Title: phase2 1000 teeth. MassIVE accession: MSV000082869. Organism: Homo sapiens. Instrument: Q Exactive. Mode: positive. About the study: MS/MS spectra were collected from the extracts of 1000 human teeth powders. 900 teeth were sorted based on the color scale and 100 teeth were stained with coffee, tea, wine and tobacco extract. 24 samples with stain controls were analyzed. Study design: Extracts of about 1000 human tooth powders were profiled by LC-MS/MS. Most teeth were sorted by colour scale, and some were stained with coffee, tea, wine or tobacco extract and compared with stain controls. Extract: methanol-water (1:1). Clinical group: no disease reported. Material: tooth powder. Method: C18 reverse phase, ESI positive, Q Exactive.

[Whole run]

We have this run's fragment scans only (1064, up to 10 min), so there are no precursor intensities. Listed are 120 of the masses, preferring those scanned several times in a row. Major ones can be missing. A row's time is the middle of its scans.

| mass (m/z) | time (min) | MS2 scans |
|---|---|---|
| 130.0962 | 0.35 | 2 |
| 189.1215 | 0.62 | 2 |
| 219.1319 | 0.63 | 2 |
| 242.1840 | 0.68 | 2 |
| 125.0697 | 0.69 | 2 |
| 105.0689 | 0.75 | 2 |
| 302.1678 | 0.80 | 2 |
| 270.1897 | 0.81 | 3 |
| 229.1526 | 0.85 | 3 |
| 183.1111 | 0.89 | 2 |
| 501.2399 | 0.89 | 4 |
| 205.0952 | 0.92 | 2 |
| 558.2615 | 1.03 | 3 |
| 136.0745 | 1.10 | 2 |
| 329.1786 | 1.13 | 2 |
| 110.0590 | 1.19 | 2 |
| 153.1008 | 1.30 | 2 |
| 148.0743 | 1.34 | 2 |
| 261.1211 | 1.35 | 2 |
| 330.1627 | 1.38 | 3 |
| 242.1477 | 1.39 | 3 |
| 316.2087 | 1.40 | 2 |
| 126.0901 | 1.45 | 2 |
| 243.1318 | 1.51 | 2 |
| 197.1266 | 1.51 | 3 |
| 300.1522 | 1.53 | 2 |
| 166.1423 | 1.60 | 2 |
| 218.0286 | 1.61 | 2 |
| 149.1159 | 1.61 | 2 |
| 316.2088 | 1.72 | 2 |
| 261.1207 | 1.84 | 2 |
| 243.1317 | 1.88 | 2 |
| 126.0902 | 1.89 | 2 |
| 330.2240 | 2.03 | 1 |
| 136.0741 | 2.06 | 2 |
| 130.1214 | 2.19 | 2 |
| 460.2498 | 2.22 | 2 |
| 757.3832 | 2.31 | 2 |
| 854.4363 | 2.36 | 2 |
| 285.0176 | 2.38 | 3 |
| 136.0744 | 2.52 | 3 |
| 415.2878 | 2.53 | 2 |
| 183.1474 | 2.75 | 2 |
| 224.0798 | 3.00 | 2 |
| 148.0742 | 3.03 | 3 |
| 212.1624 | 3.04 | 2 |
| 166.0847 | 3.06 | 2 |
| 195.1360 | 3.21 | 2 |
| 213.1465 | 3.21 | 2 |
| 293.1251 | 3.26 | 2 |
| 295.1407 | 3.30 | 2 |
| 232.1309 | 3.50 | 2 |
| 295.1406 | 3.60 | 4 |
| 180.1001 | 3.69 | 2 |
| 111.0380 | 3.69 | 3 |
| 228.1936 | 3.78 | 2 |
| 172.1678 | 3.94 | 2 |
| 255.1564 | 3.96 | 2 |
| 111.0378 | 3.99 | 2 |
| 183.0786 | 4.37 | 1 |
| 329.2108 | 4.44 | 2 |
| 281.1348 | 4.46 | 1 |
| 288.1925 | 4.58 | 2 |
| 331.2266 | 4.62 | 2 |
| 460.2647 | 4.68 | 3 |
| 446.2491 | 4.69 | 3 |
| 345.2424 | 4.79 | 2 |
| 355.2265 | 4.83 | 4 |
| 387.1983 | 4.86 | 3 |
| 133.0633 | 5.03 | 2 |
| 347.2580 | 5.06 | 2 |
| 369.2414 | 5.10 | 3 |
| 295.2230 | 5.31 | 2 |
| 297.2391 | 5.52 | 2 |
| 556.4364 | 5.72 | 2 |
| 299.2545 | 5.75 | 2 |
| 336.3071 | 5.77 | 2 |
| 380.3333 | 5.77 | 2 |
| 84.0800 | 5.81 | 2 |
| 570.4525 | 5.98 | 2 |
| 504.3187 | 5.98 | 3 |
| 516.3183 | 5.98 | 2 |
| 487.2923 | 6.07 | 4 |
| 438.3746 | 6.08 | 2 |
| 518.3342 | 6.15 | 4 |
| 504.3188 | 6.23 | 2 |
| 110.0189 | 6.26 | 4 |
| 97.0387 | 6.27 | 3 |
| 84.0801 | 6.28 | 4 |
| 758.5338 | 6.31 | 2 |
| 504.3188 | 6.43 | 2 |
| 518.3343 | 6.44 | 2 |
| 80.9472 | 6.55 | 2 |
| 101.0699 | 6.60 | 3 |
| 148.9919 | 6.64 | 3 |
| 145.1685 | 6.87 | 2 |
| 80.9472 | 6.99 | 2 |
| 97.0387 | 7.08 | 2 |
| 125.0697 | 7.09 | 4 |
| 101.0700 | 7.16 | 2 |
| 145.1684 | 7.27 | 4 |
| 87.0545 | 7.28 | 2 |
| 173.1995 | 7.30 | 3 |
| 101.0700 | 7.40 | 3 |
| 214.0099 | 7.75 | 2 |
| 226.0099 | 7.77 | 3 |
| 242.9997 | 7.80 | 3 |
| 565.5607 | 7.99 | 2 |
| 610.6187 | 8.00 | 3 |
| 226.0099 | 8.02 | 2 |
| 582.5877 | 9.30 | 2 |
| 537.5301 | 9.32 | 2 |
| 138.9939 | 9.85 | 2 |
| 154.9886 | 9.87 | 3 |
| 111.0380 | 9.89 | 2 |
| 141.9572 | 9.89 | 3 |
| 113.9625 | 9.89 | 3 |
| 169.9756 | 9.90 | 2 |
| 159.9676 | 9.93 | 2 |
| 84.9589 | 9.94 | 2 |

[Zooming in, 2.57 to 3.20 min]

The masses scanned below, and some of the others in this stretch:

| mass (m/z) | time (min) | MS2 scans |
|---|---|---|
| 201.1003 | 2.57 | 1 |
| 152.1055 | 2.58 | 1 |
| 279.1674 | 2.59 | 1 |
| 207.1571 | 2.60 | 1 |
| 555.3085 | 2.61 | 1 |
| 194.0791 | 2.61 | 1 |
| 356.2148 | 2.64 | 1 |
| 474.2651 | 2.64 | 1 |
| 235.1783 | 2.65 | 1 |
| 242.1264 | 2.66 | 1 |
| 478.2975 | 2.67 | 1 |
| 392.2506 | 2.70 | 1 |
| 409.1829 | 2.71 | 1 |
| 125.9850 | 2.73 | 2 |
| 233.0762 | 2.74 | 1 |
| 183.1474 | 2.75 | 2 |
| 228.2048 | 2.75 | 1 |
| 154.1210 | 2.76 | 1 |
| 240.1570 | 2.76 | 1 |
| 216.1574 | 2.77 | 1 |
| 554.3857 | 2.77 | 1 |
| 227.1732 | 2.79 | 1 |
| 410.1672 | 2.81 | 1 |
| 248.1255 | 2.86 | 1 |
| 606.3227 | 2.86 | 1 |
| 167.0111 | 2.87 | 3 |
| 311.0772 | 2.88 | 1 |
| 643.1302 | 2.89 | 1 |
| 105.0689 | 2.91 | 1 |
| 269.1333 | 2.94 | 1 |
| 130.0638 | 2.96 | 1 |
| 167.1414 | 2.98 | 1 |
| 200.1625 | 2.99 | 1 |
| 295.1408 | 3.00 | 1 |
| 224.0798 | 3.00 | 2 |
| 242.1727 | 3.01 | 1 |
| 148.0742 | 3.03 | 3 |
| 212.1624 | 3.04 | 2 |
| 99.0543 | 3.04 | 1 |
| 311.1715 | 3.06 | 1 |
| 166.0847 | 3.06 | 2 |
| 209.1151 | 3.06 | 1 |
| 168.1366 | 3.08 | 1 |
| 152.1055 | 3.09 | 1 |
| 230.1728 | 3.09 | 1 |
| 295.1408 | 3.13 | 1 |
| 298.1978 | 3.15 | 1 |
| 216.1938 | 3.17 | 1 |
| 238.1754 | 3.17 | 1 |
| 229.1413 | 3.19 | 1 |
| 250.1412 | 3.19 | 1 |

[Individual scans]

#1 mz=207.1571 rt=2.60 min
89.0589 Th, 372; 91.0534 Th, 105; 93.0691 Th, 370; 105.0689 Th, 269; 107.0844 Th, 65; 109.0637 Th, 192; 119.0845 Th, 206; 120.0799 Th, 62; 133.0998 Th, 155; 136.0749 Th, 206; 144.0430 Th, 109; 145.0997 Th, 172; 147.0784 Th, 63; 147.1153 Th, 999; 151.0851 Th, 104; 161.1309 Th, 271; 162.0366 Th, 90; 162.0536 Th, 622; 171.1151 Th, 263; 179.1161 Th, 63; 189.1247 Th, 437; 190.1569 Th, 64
Fragments with one fitting formula: 89.0589 C4H9O2+. Often a marker: 89.0589 (polyethylene glycol unit); isomers are possible. Formula: undetermined. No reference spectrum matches.

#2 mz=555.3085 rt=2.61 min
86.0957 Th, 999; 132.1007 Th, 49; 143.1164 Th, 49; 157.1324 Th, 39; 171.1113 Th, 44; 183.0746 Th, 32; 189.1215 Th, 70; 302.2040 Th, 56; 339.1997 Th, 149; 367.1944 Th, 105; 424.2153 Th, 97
Ion C25H43N6O8+, likely [M+H]+ of C25H42N6O8; structure open. (p = 0.74).
Peaks: m/z 86.0957 C5H12N+; m/z 132.1007 C6H14NO2+; m/z 143.1164 C7H15N2O+; m/z 171.1113 C8H15N2O2+; m/z 189.1215 C8H17N2O3+; m/z 302.2040 C14H28N3O4+; m/z 339.1997 C16H27N4O4+; m/z 367.1944 C17H27N4O5+ (C8H16N2O3 lost); m/z 424.2153 C19H30N5O6+ (C6H13NO2 lost)

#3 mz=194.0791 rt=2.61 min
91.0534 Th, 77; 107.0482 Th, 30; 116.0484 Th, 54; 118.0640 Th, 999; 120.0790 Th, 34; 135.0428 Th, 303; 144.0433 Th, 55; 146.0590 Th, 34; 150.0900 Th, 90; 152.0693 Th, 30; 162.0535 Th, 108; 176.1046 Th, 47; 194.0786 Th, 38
Ion C10H12NO3+, likely [M+H]+ of C10H11NO3; structure open. (p = 0.94).
Peaks: m/z 91.0534 C7H7+ (C3H5NO3 lost); m/z 116.0484 C8H6N+ (C2H6O3 lost); m/z 118.0640 C8H8N+ (C2H4O3 lost); m/z 135.0428 C8H7O2+ (C2H5NO lost); m/z 144.0433 C9H6NO+; m/z 150.0900 C9H12NO+ (CO2 lost); m/z 162.0535 C9H8NO2+ (CH4O lost); m/z 194.0786 C10H12NO3+ (precursor)

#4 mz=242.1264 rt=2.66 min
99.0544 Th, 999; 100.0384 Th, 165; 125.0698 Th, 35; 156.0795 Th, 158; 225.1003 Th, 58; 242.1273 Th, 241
Ion C14H16N3O+, likely [M+H]+ of C14H15N3O; structure open. (p = 0.87).
Ranked candidates for C14H15N3O [M+H]+: NC(=O)C1=CNC(c2c[nH]c3ccccc23)CC1 (in silico), p=0.19; NC(=O)C1=CNC(c2ccc3[nH]ccc3c2)CC1 (in silico), p=0.04; not listed, p=0.77
Peaks: m/z 99.0544 C4H7N2O+ (C10H9N lost); m/z 156.0795 C11H10N+ (C3H6N2O lost); m/z 225.1003 C14H13N2O+ (NH3 lost); m/z 242.1273 C14H16N3O+ (precursor)

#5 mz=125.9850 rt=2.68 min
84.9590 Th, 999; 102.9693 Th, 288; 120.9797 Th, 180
Probably not a sample metabolite as such: calcium adduct ion, CaC3H4NO2+. (p = 0.65)

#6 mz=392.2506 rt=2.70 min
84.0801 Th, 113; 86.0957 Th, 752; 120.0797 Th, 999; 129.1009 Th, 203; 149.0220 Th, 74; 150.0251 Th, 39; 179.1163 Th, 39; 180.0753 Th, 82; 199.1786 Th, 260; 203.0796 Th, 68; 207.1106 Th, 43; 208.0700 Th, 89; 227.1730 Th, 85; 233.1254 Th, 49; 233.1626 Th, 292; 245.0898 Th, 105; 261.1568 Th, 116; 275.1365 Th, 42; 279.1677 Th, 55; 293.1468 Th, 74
Ion C21H34N3O4+, likely [M+H]+ of C21H33N3O4; structure open. (p = 0.96).
Ranked candidates for C21H33N3O4 [M+H]+: Ile-Phe-Ile, CCC(C)C(N)C(=O)NC(Cc1ccccc1)C(=O)NC(C(=O)O)C(C)CC, p=0.09; Leu-Phe-Ile, CCC(C)C(NC(=O)C(Cc1ccccc1)NC(=O)C(N)CC(C)C)C(=O)O, p=0.07; Leu-Phe-Leu, CC(C)CC(N)C(=O)NC(Cc1ccccc1)C(=O)NC(CC(C)C)C(=O)O, p=0.05; Ile-Phe-Leu, CCC(C)C(N)C(=O)NC(Cc1ccccc1)C(=O)NC(CC(C)C)C(=O)O, p=0.03; not listed, p=0.76
Peaks: m/z 84.0801 C5H10N+; m/z 86.0957 C5H12N+; m/z 120.0797 C8H10N+; m/z 129.1009 C6H13N2O+; m/z 149.0220 C8H5O3+; m/z 180.0753 C8H10N3O2+; m/z 199.1786 C11H23N2O+ (C10H11NO3 lost); m/z 203.0796 C11H11N2O2+ (C10H23NO2 lost); m/z 207.1106 C11H15N2O2+ (C10H19NO2 lost); m/z 208.0700 C9H10N3O3+ (C12H24O lost); m/z 227.1730 C12H23N2O2+ (C9H11NO2 lost); m/z 233.1254 C13H17N2O2+ (C8H17NO2 lost); m/z 233.1626 C14H21N2O+ (C7H13NO3 lost); m/z 261.1568 C15H21N2O2+ (C6H13NO2 lost); m/z 275.1365 C15H19N2O3+ (C6H15NO lost); m/z 279.1677 C15H23N2O3+ (C6H11NO lost); m/z 293.1468 C15H21N2O4+ (C6H13N lost)

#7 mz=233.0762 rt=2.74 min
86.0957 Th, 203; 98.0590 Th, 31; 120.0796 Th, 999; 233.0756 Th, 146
Ranked ion formulas (unconfirmed): C9H17N2OS2+ 0.29. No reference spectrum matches.

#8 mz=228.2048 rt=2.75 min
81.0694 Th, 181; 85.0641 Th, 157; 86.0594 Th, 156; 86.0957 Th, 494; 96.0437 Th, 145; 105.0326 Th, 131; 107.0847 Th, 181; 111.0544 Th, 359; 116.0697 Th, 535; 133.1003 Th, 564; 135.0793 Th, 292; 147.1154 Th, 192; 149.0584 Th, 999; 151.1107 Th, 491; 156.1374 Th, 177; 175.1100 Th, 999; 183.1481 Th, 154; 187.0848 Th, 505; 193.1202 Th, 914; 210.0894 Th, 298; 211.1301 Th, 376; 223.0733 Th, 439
Best ion formula, uncertain: C12H26N3O+. This scan alone may not settle the call.

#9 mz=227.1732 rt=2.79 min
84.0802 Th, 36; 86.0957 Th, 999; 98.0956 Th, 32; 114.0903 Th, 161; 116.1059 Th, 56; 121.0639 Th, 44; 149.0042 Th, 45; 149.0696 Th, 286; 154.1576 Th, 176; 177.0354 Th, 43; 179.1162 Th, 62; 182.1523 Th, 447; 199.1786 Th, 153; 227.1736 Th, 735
Ion C12H23N2O2+, likely [M+H]+ of C12H22N2O2; structure open. (p = 0.87). Likely class: Carboxylic acids and derivatives.
Ranked candidates for C12H22N2O2 [M+H]+: Cyclo(L-leucyl-leucyl), CC(C)CC1NC(=O)C(CC(C)C)NC1=O, p=0.41; Cyclo-(Leu-Ile), CCC(C)C1N=C(O)C(CC(C)C)N=C1O, p=0.07; cyclo(L-isoleucyl-isoleucyl), CCC(C)C1NC(=O)C(C(C)CC)NC1=O, p=0.06; not listed, p=0.46
Peaks: m/z 86.0957 C5H12N+ (C7H11NO2 lost); m/z 114.0903 C6H12NO+ (C6H11NO lost); m/z 116.1059 C6H14NO+ (C6H9NO lost); m/z 121.0639 C8H9O+; m/z 154.1576 C10H20N+ (C2H3NO2 lost); m/z 179.1162 C10H15N2O+; m/z 182.1523 C11H20NO+ (CH3NO lost); m/z 199.1786 C11H23N2O+ (CO lost); m/z 227.1736 C12H23N2O2+ (precursor)

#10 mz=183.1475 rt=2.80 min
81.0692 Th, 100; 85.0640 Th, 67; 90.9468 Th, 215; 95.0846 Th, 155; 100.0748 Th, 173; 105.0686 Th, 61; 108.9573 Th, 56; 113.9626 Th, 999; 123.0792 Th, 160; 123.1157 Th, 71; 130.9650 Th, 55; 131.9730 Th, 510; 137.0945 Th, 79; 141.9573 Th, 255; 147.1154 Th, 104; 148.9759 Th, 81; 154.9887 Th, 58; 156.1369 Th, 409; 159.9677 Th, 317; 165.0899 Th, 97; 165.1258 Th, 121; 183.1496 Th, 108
Best ion formula, uncertain: C10H19N2O+. This scan alone may not settle the call. Some main peaks are unassigned, so the spectrum may be mixed.

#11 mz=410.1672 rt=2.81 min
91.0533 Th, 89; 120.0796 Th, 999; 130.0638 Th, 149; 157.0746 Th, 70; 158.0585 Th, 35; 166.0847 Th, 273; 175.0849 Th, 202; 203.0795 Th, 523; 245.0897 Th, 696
Ion C22H24N3O5+, likely [M+H]+ of C22H23N3O5; structure open. (p = 0.81).
Ranked candidates for C22H23N3O5 [M+H]+: O=C(CC1NC(=O)C(Cc2ccccc2)NC1=O)NC(Cc1ccccc1)C(=O)O (in silico), p=0.17; not listed, p=0.83
Peaks: m/z 91.0533 C7H7+; m/z 120.0796 C8H10N+; m/z 130.0638 C9H8N+; m/z 157.0746 C10H9N2+; m/z 166.0847 C9H12NO2+; m/z 175.0849 C10H11N2O+; m/z 203.0795 C11H11N2O2+; m/z 245.0897 C13H13N2O3+ (C9H11NO2 lost)

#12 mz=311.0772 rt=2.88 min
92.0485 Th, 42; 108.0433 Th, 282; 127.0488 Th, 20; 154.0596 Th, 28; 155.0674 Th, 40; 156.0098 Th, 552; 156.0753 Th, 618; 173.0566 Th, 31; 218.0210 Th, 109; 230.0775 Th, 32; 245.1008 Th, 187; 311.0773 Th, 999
[M+H]+ of C12H14N4O4S, probably Sulfadimethoxine, COc1cc(NS(=O)(=O)c2ccc(N)cc2)nc(OC)n1. (p = 0.79). Likely class: Benzene and substituted derivatives.
Ranked candidates for C12H14N4O4S [M+H]+: Sulfadimethoxine, COc1cc(NS(=O)(=O)c2ccc(N)cc2)nc(OC)n1, p=0.79; sulphamoprine, COc1cc(OC)nc(NS(=O)(=O)c2ccc(N)cc2)n1, p=0.09; Sulfadoxine, COc1ncnc(NS(=O)(=O)c2ccc(N)cc2)c1OC, p=0.05; not listed, p=0.07
Peaks: m/z 92.0485 C6H6N+; m/z 108.0433 C6H6NO+; m/z 154.0596 C6H8N3O2+ (C6H7NO2S lost); m/z 156.0098 C6H6NO2S+ (C6H9N3O2 lost); m/z 156.0753 C6H10N3O2+ (C6H5NO2S lost); m/z 218.0210 C6H8N3O4S+ (C6H7N lost); m/z 245.1008 C12H13N4O2+ (H2O2S lost); m/z 311.0773 C12H15N4O4S+ (precursor)

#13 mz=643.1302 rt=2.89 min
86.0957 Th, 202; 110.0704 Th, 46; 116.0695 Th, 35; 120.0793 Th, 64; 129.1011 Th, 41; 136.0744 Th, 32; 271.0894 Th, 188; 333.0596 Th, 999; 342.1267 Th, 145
Appears at about the same time as scan 12, and together they fit one molecule, C12H14N4O4S, as [M+H]+ there and [2M+Na]+ here. Tentatively Sulfadimethoxine, COc1cc(NS(=O)(=O)c2ccc(N)cc2)nc(OC)n1 or a related isomer (C12H14N4O4S, [2M+Na]+). Another ion of the same compound would help confirm this. (p = 0.60).
Peaks: m/z 86.0957 C5H12N+; m/z 110.0704 C5H8N3+; m/z 120.0793 C8H10N+; m/z 129.1011 C6H13N2O+

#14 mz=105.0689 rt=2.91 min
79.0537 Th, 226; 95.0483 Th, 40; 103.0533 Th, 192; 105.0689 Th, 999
The ion is C8H9+.

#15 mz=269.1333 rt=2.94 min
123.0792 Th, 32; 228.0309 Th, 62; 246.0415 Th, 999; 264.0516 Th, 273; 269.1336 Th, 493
The ion is C12H22NaO5+. Another ion of the same compound would help confirm this. Some main peaks are unassigned, so the spectrum may be mixed.

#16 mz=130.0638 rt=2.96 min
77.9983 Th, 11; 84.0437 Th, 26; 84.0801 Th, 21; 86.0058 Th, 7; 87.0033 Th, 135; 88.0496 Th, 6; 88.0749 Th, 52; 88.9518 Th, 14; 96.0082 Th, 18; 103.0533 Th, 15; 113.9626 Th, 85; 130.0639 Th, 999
The ion is C9H8N+. Another ion of the same compound would help confirm this.

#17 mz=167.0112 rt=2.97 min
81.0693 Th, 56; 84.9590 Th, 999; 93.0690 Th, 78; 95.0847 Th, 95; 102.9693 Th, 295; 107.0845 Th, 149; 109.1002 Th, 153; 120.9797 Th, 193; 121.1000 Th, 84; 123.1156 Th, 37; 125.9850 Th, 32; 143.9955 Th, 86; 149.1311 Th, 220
Probably not a sample metabolite as such: calcium adduct ion, CaC5H7N2O2+. (p = 0.52)

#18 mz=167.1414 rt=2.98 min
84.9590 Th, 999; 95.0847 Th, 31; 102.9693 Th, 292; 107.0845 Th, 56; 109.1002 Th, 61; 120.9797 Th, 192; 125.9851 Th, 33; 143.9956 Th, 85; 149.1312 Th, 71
The ion is C11H19O+. Some main peaks are unassigned, so the spectrum may be mixed.

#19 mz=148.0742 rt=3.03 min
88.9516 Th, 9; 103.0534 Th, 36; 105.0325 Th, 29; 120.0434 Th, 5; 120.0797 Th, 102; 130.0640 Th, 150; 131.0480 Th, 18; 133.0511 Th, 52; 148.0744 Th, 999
C9H9NO, seen as [M+H]+. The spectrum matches 3-methyl-2-oxindole, CC1C(O)=Nc2ccccc21 (MSI level 2). The spectrum does not separate it from Cc1c(O)[nH]c2ccccc12.
Peaks: m/z 103.0534 C8H7+ (CH3NO lost); m/z 105.0325 C7H5O+ (C2H5N lost); m/z 120.0797 C8H10N+ (CO lost); m/z 130.0640 C9H8N+ (H2O lost); m/z 131.0480 C9H7O+ (NH3 lost); m/z 133.0511 C8H7NO+•; m/z 148.0744 C9H10NO+ (precursor)

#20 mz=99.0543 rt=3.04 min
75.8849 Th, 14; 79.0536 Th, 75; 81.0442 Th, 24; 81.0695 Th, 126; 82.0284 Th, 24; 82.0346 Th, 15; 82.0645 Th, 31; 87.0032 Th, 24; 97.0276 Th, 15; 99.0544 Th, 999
Ion C4H7N2O+, likely [M+H]+ of C4H6N2O; structure open.

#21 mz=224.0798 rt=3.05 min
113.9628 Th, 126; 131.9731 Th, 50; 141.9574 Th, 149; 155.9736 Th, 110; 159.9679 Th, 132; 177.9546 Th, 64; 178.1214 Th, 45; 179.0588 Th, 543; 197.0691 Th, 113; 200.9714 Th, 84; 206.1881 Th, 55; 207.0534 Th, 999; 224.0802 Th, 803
Tentatively phenazine-1-carboxamide, NC(=O)c1cccc2nc3ccccc3nc12 (C13H9N3O, [M+H]+). This scan alone may not settle the call. (p = 0.61).
Ranked candidates for C13H9N3O [M+H]+: phenazine-1-carboxamide, NC(=O)c1cccc2nc3ccccc3nc12, p=0.61; not listed, p=0.39
Peaks: m/z 179.0588 C12H7N2+ (CH3NO lost); m/z 197.0691 C12H9N2O+ (HCN lost); m/z 207.0534 C13H7N2O+ (NH3 lost); m/z 224.0802 C13H10N3O+ (precursor)

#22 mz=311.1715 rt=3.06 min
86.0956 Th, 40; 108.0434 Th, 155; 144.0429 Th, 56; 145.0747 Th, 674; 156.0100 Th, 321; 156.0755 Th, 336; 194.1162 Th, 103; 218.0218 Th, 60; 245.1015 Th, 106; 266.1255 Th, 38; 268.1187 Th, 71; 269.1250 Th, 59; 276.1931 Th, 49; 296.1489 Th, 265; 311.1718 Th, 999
Fragments with one fitting formula: 156.0755 C6H10N3O2+, 145.0747 C9H9N2+, 108.0434 C6H6NO+, 86.0956 C5H12N+. Formula: undetermined. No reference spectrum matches.

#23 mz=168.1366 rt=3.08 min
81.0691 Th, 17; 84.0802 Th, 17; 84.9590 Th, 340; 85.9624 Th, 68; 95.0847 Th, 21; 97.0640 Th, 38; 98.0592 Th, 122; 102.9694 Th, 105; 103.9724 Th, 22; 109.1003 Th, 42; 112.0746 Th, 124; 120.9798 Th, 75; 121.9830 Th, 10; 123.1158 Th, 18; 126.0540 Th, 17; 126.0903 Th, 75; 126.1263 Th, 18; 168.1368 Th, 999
The ion is C10H18NO+. This scan alone may not settle the call.

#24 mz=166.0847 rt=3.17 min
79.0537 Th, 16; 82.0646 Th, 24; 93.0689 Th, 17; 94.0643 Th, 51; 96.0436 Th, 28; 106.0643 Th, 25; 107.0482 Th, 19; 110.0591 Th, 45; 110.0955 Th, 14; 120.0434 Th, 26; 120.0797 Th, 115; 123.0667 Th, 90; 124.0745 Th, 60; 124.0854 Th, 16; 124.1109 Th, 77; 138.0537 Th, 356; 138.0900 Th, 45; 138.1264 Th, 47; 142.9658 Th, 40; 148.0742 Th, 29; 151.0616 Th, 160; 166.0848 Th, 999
The ion is C9H12NO2+. This scan alone may not settle the call. (p = 0.97).
Peaks: m/z 79.0537 C6H7+ (C3H5NO2 lost); m/z 82.0646 C5H8N+ (C4H4O2 lost); m/z 93.0689 C7H9+ (C2H3NO2 lost); m/z 94.0643 C6H8N+ (C3H4O2 lost); m/z 96.0436 C5H6NO+ (C4H6O lost); m/z 106.0643 C7H8N+ (C2H4O2 lost); m/z 107.0482 C7H7O+ (C2H5NO lost); m/z 110.0591 C6H8NO+ (C3H4O lost); m/z 120.0434 C7H6NO+ (C2H6O lost); m/z 120.0797 C8H10N+ (CH2O2 lost); m/z 123.0667 C7H9NO+•; m/z 124.0745 C7H10NO+ (C2H2O lost); m/z 138.0537 C7H8NO2+ (C2H4 lost); m/z 138.0900 C8H12NO+ (CO lost); m/z 148.0742 C9H10NO+ (H2O lost); m/z 151.0616 C8H9NO2+•; m/z 166.0848 C9H12NO2+ (precursor)

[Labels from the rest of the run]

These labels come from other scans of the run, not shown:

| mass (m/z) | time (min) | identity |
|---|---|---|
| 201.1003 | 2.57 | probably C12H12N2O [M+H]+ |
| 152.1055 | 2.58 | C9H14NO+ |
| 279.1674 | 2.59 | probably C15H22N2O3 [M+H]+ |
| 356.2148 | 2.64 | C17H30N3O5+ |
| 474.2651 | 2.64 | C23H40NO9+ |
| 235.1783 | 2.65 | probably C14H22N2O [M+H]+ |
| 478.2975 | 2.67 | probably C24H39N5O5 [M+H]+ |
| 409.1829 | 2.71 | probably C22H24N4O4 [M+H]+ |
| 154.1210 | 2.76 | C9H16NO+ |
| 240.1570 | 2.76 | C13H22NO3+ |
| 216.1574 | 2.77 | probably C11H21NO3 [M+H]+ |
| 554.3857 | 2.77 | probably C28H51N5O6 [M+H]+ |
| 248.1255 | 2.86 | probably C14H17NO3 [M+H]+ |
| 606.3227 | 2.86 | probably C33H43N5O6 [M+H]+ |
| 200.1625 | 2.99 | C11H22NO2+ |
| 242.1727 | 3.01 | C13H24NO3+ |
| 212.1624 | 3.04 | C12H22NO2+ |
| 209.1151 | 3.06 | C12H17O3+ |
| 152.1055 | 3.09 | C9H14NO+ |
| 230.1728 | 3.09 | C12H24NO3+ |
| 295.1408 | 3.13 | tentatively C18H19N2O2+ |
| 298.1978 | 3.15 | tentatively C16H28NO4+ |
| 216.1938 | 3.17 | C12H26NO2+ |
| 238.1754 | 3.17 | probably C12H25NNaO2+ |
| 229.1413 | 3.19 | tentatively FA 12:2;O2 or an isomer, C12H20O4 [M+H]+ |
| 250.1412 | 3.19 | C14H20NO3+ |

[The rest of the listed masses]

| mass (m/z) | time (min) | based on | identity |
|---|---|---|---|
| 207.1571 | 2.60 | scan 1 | unassigned |
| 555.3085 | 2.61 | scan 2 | probably C25H42N6O8 [M+H]+ |
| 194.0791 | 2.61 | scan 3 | probably C10H11NO3 [M+H]+ |
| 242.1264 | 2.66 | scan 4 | probably C14H15N3O [M+H]+ |
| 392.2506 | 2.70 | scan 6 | probably C21H33N3O4 [M+H]+ |
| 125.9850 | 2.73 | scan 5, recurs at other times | probably a calcium adduct ion (perhaps background, or a peak's tail) |
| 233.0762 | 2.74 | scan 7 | unassigned |
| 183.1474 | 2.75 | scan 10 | tentatively C10H19N2O+ (the spectrum may be mixed) |
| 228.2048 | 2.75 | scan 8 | tentatively C12H26N3O+ |
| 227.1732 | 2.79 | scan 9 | probably C12H22N2O2 [M+H]+ |
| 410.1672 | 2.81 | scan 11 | probably C22H23N3O5 [M+H]+ |
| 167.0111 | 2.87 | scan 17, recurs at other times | probably a calcium adduct ion (perhaps background, or a peak's tail) |
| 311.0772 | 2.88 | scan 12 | likely Sulfadimethoxine, C12H14N4O4S [M+H]+, often an added standard |
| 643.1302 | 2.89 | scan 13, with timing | probably [2M+Na]+ of the molecule that gives 311.0772 (likely Sulfadimethoxine), often an added standard |
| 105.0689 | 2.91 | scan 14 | probably C8H9+ |
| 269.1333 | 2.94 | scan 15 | probably C12H22NaO5+ (the spectrum may be mixed) |
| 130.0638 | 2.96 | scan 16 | probably C9H8N+ |
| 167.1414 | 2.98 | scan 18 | probably C11H19O+ (the spectrum may be mixed) |
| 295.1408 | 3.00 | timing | probably [2M+H]+ of the molecule that gives 148.0742 (putatively 3-methyl-2-oxindole or an isomer) |
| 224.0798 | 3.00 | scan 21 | tentatively phenazine-1-carboxamide, C13H9N3O [M+H]+ |
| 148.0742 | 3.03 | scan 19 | putatively 3-methyl-2-oxindole or an isomer, C9H9NO [M+H]+ |
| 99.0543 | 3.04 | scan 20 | probably C4H6N2O [M+H]+ |
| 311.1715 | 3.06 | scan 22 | unassigned |
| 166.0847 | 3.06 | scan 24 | probably C9H12NO2+ |
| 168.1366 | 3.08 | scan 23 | probably C10H18NO+ |

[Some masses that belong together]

- At 2.88 min, 2 masses probably come from one molecule, likely Sulfadimethoxine (C12H14N4O4S), often an added standard: 311.0772 [M+H]+ and 643.1302 [2M+Na]+.
- At 3.03 min, 2 masses probably come from one molecule, putatively 3-methyl-2-oxindole or an isomer (C9H9NO): 148.0742 [M+H]+ and 295.1408 [2M+H]+.